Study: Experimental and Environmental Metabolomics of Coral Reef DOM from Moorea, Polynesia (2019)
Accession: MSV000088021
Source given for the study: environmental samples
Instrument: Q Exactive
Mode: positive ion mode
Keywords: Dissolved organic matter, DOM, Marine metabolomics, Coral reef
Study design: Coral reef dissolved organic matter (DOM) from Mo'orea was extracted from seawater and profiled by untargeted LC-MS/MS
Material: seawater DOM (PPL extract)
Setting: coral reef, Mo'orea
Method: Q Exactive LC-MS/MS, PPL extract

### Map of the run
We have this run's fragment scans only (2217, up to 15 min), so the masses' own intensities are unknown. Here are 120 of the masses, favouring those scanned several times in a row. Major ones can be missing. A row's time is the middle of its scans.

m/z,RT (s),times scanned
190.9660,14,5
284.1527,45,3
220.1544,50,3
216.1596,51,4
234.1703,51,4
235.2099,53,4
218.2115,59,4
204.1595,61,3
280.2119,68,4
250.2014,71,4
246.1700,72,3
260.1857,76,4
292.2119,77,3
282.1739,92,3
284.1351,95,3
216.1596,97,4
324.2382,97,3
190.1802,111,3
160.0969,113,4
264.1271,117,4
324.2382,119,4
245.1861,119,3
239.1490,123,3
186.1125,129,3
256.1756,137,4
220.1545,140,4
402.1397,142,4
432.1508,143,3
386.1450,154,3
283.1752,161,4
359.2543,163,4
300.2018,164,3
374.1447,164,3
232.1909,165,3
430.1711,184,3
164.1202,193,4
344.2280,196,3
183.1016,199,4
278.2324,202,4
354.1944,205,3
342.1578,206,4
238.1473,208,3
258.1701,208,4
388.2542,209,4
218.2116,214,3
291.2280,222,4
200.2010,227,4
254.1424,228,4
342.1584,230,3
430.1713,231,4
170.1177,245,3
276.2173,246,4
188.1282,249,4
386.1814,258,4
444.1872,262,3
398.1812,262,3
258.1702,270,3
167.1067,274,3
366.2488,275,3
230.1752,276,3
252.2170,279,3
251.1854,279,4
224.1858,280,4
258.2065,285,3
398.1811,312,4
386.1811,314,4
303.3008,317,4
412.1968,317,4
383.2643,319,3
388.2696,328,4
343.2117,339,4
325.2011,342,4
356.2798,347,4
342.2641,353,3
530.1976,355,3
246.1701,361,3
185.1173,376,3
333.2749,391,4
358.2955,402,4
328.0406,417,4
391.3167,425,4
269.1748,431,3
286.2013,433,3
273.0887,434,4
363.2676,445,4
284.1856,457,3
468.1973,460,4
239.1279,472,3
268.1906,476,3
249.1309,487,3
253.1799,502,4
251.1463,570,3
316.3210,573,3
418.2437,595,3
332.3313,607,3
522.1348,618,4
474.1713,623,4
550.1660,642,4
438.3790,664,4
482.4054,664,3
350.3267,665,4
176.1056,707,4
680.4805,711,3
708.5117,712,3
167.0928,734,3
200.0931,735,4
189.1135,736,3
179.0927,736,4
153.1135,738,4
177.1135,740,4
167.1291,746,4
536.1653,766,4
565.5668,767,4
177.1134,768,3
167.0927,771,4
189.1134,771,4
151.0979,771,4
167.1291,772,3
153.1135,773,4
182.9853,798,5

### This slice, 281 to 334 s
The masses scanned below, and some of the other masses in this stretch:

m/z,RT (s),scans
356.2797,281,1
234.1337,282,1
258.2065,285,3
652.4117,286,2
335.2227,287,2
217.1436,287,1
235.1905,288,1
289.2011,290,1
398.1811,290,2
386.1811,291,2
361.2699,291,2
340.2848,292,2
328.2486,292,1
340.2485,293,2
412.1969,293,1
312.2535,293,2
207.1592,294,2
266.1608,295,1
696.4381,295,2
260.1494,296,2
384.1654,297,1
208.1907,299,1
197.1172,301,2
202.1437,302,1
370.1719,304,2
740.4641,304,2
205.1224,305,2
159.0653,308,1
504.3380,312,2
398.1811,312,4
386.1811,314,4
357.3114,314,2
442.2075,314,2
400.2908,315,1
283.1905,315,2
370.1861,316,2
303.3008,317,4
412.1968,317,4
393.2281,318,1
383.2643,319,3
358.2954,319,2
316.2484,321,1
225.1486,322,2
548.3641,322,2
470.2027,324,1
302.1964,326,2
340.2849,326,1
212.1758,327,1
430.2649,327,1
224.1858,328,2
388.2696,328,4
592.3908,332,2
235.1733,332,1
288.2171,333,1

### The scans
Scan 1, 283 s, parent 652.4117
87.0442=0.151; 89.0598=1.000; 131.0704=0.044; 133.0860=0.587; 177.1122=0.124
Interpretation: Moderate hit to HO-PEG14-OH, C(COCCOCCOCCOCCO)OCCOCCOCCOCCOCCOCCOCCOCCOCCO; C28H58O15 as [M+NH4]+. The formula is firmer than the structure.
Annotated peaks:
  87.0442 C4H7O2+
  89.0598 C4H9O2+
  131.0704 C6H11O3+
  133.0860 C6H13O3+
  177.1122 C8H17O4+

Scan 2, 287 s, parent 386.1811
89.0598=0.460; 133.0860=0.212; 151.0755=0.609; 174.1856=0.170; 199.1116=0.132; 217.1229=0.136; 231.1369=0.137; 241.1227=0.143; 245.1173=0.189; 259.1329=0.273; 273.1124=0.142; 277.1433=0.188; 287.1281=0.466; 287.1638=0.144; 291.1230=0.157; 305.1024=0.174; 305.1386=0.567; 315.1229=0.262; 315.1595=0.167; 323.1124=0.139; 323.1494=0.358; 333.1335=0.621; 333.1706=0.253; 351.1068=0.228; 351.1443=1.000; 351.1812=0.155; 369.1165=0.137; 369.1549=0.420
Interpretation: Ion formula C18H28NO8+; adduct and structure open.
Annotated peaks:
  89.0598 C4H9O2+
  133.0860 C6H13O3+
  151.0755 C9H11O2+
  174.1856 C10H24NO+
  199.1116 C14H15O+
  217.1229 C14H17O2+
  241.1227 C16H17O2+
  245.1173 C15H17O3+
  259.1329 C16H19O3+
  273.1124 C16H17O4+
  277.1433 C16H21O4+
  287.1281 C17H19O4+
  291.1230 C16H19O5+
  305.1024 C16H17O6+
  305.1386 C17H21O5+
  315.1229 C18H19O5+
  323.1124 C16H19O7+
  323.1494 C17H23O6+ (loss of CH5NO2)
  333.1335 C18H21O6+ (loss of 2 H2O + NH3)
  351.1443 C18H23O7+ (loss of H2O + NH3)
  369.1549 C18H25O8+ (loss of NH3)

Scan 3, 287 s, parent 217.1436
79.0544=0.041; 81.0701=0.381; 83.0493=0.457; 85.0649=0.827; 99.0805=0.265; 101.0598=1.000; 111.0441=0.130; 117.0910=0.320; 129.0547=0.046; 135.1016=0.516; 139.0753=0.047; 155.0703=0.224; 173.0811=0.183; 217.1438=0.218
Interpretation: Ion formula C11H21O4+; adduct and structure open.
Annotated peaks:
  79.0544 C6H7+
  81.0701 C6H9+
  83.0493 C5H7O+
  85.0649 C5H9O+
  99.0805 C6H11O+
  101.0598 C5H9O2+
  111.0441 C6H7O2+
  117.0910 C6H13O2+
  129.0547 C6H9O3+ (loss of C5H12O)
  135.1016 C6H15O3+ (loss of C5H6O)
  139.0753 C8H11O2+
  155.0703 C8H11O3+
  173.0811 C8H13O4+ (loss of C3H8)
  217.1438 C11H21O4+ precursor

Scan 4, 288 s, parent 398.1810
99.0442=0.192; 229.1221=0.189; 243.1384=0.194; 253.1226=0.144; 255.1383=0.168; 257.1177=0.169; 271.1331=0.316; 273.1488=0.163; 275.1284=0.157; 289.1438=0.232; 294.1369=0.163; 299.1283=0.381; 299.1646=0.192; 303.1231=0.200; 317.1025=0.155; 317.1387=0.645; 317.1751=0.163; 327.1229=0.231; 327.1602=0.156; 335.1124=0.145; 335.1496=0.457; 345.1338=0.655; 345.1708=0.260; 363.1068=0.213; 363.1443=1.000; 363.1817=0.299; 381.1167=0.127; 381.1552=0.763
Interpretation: Ion formula C19H28NO8+; adduct and structure open.
Annotated peaks:
  99.0442 C5H7O2+
  229.1221 C15H17O2+
  243.1384 C16H19O2+
  253.1226 C17H17O2+
  255.1383 C17H19O2+
  257.1177 C16H17O3+
  271.1331 C17H19O3+
  273.1488 C17H21O3+
  275.1284 C16H19O4+
  289.1438 C17H21O4+
  299.1283 C18H19O4+
  303.1231 C17H19O5+
  317.1025 C17H17O6+
  317.1387 C18H21O5+
  327.1229 C19H19O5+
  335.1124 C17H19O7+
  335.1496 C18H23O6+ (loss of CH5NO2)
  345.1338 C19H21O6+ (loss of 2 H2O + NH3)
  363.1443 C19H23O7+ (loss of H2O + NH3)
  381.1552 C19H25O8+ (loss of NH3)

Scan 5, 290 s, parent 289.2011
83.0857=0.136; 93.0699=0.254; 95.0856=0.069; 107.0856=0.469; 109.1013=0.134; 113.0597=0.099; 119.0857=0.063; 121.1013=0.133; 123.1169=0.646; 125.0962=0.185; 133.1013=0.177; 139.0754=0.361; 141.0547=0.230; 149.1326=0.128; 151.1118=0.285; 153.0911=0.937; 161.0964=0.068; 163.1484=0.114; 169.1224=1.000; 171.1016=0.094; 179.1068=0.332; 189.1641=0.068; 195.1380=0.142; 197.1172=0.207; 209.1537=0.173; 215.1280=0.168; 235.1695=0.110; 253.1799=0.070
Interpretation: Likely formula C15H28O5 ([M+H]+, ion C15H29O5+).
Annotated peaks:
  83.0857 C6H11+
  93.0699 C7H9+
  95.0856 C7H11+
  107.0856 C8H11+
  109.1013 C8H13+
  113.0597 C6H9O2+
  119.0857 C9H11+
  121.1013 C9H13+
  123.1169 C9H15+
  125.0962 C8H13O+
  133.1013 C10H13+
  139.0754 C8H11O2+
  141.0547 C7H9O3+
  149.1326 C11H17+
  151.1118 C10H15O+
  153.0911 C9H13O2+
  163.1484 C12H19+
  169.1224 C10H17O2+
  171.1016 C9H15O3+
  189.1641 C14H21+
  195.1380 C12H19O2+
  209.1537 C13H21O2+
  215.1280 C11H19O4+ (loss of C4H10O)
  235.1695 C15H23O2+ (loss of 3 H2O)
  253.1799 C15H25O3+ (loss of 2 H2O)

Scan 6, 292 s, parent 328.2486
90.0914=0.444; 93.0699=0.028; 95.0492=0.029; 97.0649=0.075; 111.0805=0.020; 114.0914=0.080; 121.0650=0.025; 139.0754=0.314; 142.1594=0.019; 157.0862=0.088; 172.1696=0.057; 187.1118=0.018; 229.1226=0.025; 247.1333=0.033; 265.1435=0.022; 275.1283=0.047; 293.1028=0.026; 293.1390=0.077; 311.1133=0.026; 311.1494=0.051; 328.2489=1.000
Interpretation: Tentative composition C18H34NO4+.
Annotated peaks:
  90.0914 C4H12NO+
  93.0699 C7H9+
  95.0492 C6H7O+
  97.0649 C6H9O+
  111.0805 C7H11O+
  114.0914 C6H12NO+
  121.0650 C8H9O+
  139.0754 C8H11O2+
  142.1594 C9H20N+
  157.0862 C8H13O3+
  172.1696 C10H22NO+
  328.2489 C18H34NO4+ precursor

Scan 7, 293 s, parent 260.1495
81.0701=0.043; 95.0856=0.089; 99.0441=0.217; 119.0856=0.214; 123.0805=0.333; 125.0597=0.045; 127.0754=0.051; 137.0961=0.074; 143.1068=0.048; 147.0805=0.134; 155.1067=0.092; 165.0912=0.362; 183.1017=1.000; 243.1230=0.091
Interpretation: Ion formula C12H22NO5+; adduct and structure open.
Annotated peaks:
  81.0701 C6H9+
  95.0856 C7H11+
  99.0441 C5H7O2+
  119.0856 C9H11+
  123.0805 C8H11O+
  125.0597 C7H9O2+
  127.0754 C7H11O2+
  137.0961 C9H13O+
  143.1068 C8H15O2+
  147.0805 C10H11O+
  155.1067 C9H15O2+
  165.0912 C10H13O2+
  183.1017 C10H15O3+ (loss of C2H7NO2)
  243.1230 C12H19O5+ (loss of NH3)

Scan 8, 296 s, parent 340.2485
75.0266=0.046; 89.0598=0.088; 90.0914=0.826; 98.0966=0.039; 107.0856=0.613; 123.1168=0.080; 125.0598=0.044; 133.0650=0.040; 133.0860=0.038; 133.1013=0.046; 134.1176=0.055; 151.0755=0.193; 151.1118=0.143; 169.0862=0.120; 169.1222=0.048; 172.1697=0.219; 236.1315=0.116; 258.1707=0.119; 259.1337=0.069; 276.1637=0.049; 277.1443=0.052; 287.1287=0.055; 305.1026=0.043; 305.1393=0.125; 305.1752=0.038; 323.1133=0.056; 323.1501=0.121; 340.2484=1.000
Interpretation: Tentative composition C19H34NO4+.
Annotated peaks:
  90.0914 C4H12NO+
  98.0966 C6H12N+
  107.0856 C8H11+
  123.1168 C9H15+
  125.0598 C7H9O2+
  133.0650 C9H9O+
  133.1013 C10H13+
  134.1176 C6H16NO2+
  151.0755 C9H11O2+
  151.1118 C10H15O+
  169.0862 C9H13O3+
  169.1222 C10H17O2+
  172.1697 C10H22NO+
  258.1707 C13H24NO4+ (loss of C6H10)
  340.2484 C19H34NO4+ precursor

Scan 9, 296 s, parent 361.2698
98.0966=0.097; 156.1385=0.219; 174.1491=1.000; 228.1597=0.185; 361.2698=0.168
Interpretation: Likely formula C18H36N2O5 ([M+H]+, ion C18H37N2O5+).
Annotated peaks:
  98.0966 C6H12N+
  156.1385 C9H18NO+
  174.1491 C9H20NO2+
  228.1597 C12H22NO3+
  361.2698 C18H37N2O5+ precursor

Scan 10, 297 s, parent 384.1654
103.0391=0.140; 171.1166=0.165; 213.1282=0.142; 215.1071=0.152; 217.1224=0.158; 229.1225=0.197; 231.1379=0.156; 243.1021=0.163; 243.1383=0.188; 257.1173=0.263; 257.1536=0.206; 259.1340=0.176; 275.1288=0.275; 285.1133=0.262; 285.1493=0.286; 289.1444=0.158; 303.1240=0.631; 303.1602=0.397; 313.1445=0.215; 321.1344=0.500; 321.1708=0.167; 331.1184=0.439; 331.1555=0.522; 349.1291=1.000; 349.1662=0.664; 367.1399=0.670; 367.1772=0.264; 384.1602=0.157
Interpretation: Likely formula C18H22O8 ([M+NH4]+, ion C18H26NO8+).
Annotated peaks:
  103.0391 C4H7O3+
  171.1166 C13H15+
  213.1282 C15H17O+
  215.1071 C14H15O2+
  217.1224 C14H17O2+
  229.1225 C15H17O2+
  231.1379 C15H19O2+
  243.1021 C15H15O3+
  243.1383 C16H19O2+
  257.1173 C16H17O3+
  257.1536 C17H21O2+
  259.1340 C16H19O3+
  275.1288 C16H19O4+
  285.1133 C17H17O4+
  289.1444 C17H21O4+ (loss of CH5NO4)
  321.1344 C17H21O6+ (loss of CH5NO2)
  331.1184 C18H19O6+ (loss of 2 H2O + NH3)
  349.1291 C18H21O7+ (loss of H2O + NH3)
  367.1399 C18H23O8+ (loss of NH3)

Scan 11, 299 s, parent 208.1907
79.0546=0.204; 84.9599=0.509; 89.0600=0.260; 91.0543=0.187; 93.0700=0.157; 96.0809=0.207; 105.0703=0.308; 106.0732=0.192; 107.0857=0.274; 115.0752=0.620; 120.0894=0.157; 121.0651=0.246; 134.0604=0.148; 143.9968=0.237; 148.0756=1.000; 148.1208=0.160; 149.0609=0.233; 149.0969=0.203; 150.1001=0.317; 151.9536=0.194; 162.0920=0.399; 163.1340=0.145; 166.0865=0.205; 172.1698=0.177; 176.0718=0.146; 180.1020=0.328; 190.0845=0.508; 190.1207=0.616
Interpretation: Tentative composition C10H26NO3+. The call may need more than this one scan.

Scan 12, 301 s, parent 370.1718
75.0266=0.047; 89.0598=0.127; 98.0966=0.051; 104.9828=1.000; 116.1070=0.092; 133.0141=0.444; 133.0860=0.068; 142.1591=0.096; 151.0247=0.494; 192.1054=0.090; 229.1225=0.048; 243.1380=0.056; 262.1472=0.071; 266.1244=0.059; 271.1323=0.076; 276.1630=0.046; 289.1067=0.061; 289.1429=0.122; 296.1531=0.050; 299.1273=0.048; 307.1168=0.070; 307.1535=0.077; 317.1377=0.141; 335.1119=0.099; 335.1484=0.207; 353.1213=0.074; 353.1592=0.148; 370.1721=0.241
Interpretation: By mass alone: 142.1591 C9H20N+, 133.0860 C6H13O3+, 116.1070 C6H14NO+, 98.0966 C6H12N+, 89.0598 C4H9O2+. No confident formula. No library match.

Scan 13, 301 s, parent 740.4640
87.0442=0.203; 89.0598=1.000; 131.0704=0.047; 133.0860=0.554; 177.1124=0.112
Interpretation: [M+NH4]+ of C32H66O17, probably HO-PEG16-OH, OCCOCCOCCOCCOCCOCCOCCOCCOCCOCCOCCOCCOCCOCCOCCOCCO.
Ranked candidates for C32H66O17 [M+NH4]+:
  HO-PEG16-OH, OCCOCCOCCOCCOCCOCCOCCOCCOCCOCCOCCOCCOCCOCCOCCOCCO: 0.84
  other: 0.16
Annotated peaks:
  87.0442 C4H7O2+
  89.0598 C4H9O2+
  131.0704 C6H11O3+
  133.0860 C6H13O3+
  177.1124 C8H17O4+

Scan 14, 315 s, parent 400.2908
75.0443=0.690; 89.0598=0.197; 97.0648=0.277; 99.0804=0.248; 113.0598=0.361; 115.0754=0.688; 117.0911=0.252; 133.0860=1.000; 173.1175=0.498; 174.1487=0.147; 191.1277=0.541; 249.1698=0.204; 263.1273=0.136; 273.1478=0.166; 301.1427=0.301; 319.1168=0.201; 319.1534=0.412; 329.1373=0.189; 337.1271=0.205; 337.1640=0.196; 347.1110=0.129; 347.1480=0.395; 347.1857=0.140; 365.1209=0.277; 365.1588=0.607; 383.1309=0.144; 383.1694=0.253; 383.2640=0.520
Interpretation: Tentatively CC(O)COC(C)COCC(COCC(C)OC(C)CO)OCC(C)O or a related isomer (C18H38O8, [M+NH4]+).
Annotated peaks:
  75.0443 C3H7O2+
  89.0598 C4H9O2+
  97.0648 C6H9O+
  99.0804 C6H11O+
  113.0598 C6H9O2+
  115.0754 C6H11O2+
  117.0911 C6H13O2+
  133.0860 C6H13O3+
  173.1175 C9H17O3+
  174.1487 C9H20NO2+
  191.1277 C9H19O4+
  383.2640 C18H39O8+ (loss of NH3)

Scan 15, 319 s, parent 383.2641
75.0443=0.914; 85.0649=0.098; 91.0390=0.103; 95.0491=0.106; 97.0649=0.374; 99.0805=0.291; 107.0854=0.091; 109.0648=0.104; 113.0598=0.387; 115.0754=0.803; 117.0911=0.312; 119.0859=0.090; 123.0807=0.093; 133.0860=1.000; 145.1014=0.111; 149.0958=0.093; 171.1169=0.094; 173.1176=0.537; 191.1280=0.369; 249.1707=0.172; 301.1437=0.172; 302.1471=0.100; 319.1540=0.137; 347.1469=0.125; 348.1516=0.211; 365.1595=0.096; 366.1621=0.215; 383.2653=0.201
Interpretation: Comes out with scan 14, and together they fit one molecule, C18H38O8, as [M+NH4]+ there and [M+H]+ here. That would make the ion C18H39O8+.
Annotated peaks:
  75.0443 C3H7O2+
  85.0649 C5H9O+
  91.0390 C3H7O3+
  95.0491 C6H7O+
  97.0649 C6H9O+
  99.0805 C6H11O+
  107.0854 C8H11+
  109.0648 C7H9O+
  113.0598 C6H9O2+
  115.0754 C6H11O2+
  117.0911 C6H13O2+
  119.0859 C9H11+
  123.0807 C8H11O+
  133.0860 C6H13O3+
  145.1014 C11H13+
  149.0958 C10H13O+
  171.1169 C13H15+
  173.1176 C9H17O3+
  191.1280 C9H19O4+
  249.1707 C12H25O5+
  383.2653 C18H39O8+ precursor

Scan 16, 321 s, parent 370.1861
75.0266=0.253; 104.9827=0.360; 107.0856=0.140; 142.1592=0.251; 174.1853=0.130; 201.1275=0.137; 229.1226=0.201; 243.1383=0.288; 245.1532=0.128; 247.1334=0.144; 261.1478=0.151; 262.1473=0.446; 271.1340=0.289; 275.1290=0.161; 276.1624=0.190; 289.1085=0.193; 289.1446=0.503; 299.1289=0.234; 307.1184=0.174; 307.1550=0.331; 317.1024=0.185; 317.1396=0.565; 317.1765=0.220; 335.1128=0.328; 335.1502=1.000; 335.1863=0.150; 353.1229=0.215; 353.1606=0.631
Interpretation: Ion formula C18H28NO7+; adduct and structure open.
Annotated peaks:
  104.9827 C2HO5+
  107.0856 C8H11+
  174.1853 C10H24NO+
  201.1275 C14H17O+
  229.1226 C15H17O2+
  243.1383 C16H19O2+
  245.1532 C16H21O2+
  247.1334 C15H19O3+
  261.1478 C16H21O3+
  271.1340 C17H19O3+
  275.1290 C16H19O4+
  289.1446 C17H21O4+
  299.1289 C18H19O4+
  307.1184 C16H19O6+
  307.1550 C17H23O5+ (loss of CH5NO2)
  353.1606 C18H25O7+ (loss of NH3)

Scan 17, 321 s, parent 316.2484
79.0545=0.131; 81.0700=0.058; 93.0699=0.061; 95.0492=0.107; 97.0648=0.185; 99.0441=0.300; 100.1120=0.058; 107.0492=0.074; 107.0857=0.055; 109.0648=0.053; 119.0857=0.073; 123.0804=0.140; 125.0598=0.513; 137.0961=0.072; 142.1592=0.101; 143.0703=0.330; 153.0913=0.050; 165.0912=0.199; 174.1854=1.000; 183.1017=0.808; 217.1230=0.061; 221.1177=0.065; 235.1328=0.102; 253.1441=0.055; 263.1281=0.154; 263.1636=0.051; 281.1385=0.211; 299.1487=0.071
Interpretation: Tentative composition C17H34NO4+. The call may need more than this one scan.
Annotated peaks:
  79.0545 C6H7+
  81.0700 C6H9+
  93.0699 C7H9+
  95.0492 C6H7O+
  97.0648 C6H9O+
  99.0441 C5H7O2+
  100.1120 C6H14N+
  107.0492 C7H7O+
  107.0857 C8H11+
  109.0648 C7H9O+
  119.0857 C9H11+
  123.0804 C8H11O+
  125.0598 C7H9O2+
  137.0961 C9H13O+
  142.1592 C9H20N+
  143.0703 C7H11O3+
  153.0913 C9H13O2+
  165.0912 C10H13O2+
  174.1854 C10H24NO+

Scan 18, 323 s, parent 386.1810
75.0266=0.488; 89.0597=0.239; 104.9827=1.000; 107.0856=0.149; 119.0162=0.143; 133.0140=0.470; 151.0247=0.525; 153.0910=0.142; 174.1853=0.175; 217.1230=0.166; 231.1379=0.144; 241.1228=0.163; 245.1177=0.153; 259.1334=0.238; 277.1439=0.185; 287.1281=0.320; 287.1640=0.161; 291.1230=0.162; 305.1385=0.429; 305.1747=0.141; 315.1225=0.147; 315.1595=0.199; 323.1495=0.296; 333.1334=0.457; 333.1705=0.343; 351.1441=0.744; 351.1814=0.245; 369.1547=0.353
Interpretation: Likely formula C18H24O8 ([M+NH4]+, ion C18H28NO8+).
Annotated peaks:
  89.0597 C4H9O2+
  104.9827 C2HO5+
  107.0856 C8H11+
  133.0140 C4H5O5+
  151.0247 C4H7O6+
  153.0910 C9H13O2+
  174.1853 C10H24NO+
  217.1230 C14H17O2+
  231.1379 C15H19O2+
  241.1228 C16H17O2+
  245.1177 C15H17O3+
  259.1334 C16H19O3+
  277.1439 C16H21O4+
  287.1281 C17H19O4+
  291.1230 C16H19O5+
  305.1385 C17H21O5+
  315.1225 C18H19O5+
  323.1495 C17H23O6+ (loss of CH5NO2)
  333.1334 C18H21O6+ (loss of 2 H2O + NH3)
  351.1441 C18H23O7+ (loss of H2O + NH3)
  369.1547 C18H25O8+ (loss of NH3)

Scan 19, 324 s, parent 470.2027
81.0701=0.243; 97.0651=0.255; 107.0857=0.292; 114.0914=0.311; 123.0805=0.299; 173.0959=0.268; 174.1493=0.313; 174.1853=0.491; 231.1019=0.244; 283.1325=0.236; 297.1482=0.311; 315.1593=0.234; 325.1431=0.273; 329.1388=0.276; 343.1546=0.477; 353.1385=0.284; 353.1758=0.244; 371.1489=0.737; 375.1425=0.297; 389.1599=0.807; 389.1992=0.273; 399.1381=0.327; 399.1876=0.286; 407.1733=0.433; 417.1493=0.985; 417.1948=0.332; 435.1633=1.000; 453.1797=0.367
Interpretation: Ion formula C22H32NO10+; adduct and structure open.
Annotated peaks:
  81.0701 C6H9+
  97.0651 C6H9O+
  107.0857 C8H11+
  123.0805 C8H11O+
  173.0959 C12H13O+
  174.1493 C9H20NO2+
  174.1853 C10H24NO+
  231.1019 C14H15O3+
  297.1482 C19H21O3+
  315.1593 C19H23O4+
  325.1431 C20H21O4+
  329.1388 C19H21O5+
  343.1546 C20H23O5+
  353.1385 C21H21O5+
  371.1489 C21H23O6+
  389.1599 C21H25O7+

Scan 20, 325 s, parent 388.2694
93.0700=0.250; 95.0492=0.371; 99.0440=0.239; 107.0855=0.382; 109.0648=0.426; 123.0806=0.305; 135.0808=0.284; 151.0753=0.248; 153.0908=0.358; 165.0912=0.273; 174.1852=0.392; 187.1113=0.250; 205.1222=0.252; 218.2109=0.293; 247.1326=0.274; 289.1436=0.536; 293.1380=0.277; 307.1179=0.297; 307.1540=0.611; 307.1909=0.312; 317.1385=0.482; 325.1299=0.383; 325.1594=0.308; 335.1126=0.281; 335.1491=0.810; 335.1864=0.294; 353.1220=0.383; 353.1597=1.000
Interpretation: Tentative composition C20H38NO6+. This scan alone may not settle the call.

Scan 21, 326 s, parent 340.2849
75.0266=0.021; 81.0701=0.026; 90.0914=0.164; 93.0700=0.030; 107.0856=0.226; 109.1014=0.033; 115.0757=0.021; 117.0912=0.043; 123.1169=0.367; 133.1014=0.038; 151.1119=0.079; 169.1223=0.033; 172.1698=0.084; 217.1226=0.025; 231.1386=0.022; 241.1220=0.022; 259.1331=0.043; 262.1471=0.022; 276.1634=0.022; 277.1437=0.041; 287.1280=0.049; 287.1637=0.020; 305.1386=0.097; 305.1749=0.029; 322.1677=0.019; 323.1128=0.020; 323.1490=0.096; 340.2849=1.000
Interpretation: By mass alone: 172.1698 C10H22NO+, 169.1223 C10H17O2+, 151.1119 C10H15O+, 133.1014 C10H13+, 123.1169 C9H15+, 117.0912 C6H13O2+, 115.0757 C6H11O2+, 109.1014 C8H13+, 107.0856 C8H11+, 93.0700 C7H9+, 90.0914 C4H12NO+, 81.0701 C6H9+. Tentative formulas, best first: C20H38NO3+ 0.41. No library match.

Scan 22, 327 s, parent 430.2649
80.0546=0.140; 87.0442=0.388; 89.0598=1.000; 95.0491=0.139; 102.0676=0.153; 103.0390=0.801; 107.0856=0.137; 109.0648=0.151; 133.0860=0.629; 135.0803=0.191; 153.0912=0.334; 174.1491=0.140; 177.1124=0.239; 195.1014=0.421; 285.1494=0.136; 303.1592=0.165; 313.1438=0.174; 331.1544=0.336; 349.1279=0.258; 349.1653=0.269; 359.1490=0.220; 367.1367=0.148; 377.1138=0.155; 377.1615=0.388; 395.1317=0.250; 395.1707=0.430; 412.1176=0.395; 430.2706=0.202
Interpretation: Likely formula C18H36O10 ([M+NH4]+, ion C18H40NO10+). This scan alone may not settle the call.
Annotated peaks:
  87.0442 C4H7O2+
  89.0598 C4H9O2+
  95.0491 C6H7O+
  103.0390 C4H7O3+
  107.0856 C8H11+
  109.0648 C7H9O+
  133.0860 C6H13O3+
  135.0803 C9H11O+
  153.0912 C9H13O2+
  174.1491 C9H20NO2+
  177.1124 C8H17O4+
  195.1014 C11H15O3+

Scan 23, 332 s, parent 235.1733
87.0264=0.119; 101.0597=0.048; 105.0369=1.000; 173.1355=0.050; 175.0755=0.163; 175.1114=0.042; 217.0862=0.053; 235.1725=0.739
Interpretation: Tentative composition C12H27O2S+. The call may need more than this one scan.
Annotated peaks:
  87.0264 C4H7S+
  101.0597 C5H9O2+
  105.0369 C4H9OS+
  173.1355 C10H21S+ (loss of C2H6O2)
  235.1725 C12H27O2S+ precursor

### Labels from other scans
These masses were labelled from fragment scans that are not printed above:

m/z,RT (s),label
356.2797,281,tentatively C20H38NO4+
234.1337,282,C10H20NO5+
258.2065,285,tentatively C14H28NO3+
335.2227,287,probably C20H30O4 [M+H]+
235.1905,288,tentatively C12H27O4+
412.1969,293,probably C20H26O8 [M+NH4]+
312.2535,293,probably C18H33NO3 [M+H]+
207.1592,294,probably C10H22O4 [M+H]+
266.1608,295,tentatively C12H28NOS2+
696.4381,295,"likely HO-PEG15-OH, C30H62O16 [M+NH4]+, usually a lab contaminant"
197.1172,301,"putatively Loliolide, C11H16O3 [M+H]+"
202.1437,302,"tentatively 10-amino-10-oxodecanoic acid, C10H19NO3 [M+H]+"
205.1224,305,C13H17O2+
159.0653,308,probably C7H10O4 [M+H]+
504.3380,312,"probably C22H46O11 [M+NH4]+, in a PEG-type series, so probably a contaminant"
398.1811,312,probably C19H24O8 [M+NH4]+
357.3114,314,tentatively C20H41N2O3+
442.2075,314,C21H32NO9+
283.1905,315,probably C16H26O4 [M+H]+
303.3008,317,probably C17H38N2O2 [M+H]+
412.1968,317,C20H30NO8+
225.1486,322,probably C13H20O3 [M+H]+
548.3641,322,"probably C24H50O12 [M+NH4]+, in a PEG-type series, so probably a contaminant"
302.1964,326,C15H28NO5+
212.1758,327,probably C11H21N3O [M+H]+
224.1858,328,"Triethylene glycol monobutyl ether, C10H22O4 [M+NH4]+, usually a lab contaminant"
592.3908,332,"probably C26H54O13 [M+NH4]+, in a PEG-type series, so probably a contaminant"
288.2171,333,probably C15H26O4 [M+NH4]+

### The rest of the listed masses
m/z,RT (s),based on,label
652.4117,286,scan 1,"tentatively HO-PEG14-OH or an isomer, C28H58O15 [M+NH4]+, usually a lab contaminant"
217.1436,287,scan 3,C11H21O4+
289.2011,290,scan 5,probably C15H28O5 [M+H]+
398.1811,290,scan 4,C19H28NO8+
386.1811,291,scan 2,C18H28NO8+
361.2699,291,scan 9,probably C18H36N2O5 [M+H]+
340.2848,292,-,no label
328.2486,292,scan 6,tentatively C18H34NO4+
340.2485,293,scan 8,tentatively C19H34NO4+
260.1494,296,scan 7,C12H22NO5+
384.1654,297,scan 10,probably C18H22O8 [M+NH4]+
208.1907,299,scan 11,tentatively C10H26NO3+
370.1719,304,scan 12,no label
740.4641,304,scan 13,"likely HO-PEG16-OH, C32H66O17 [M+NH4]+, usually a lab contaminant"
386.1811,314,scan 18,probably C18H24O8 [M+NH4]+
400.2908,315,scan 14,"tentatively CC(O)COC(C)COCC(COCC(C)OC(C)CO)OCC(C)O or an isomer, C18H38O8 [M+NH4]+, usually a lab contaminant"
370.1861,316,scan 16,C18H28NO7+
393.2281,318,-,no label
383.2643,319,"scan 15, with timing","probably [M+H]+ of the molecule that gives 400.2908 (tentatively CC(O)COC(C)COCC(COCC(C)OC(C)CO)OCC(C)O or an isomer), usually a lab contaminant"
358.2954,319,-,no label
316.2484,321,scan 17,tentatively C17H34NO4+
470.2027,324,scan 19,C22H32NO10+
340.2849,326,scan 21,no label
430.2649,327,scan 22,probably C18H36O10 [M+NH4]+
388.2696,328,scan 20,tentatively C20H38NO6+
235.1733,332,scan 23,tentatively C12H27O2S+

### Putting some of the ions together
- At 315 s, 2 masses probably come from one molecule, tentatively CC(O)COC(C)COCC(COCC(C)OC(C)CO)OCC(C)O or an isomer (C18H38O8), usually a lab contaminant: 400.2908 [M+NH4]+ and 383.2643 [M+H]+.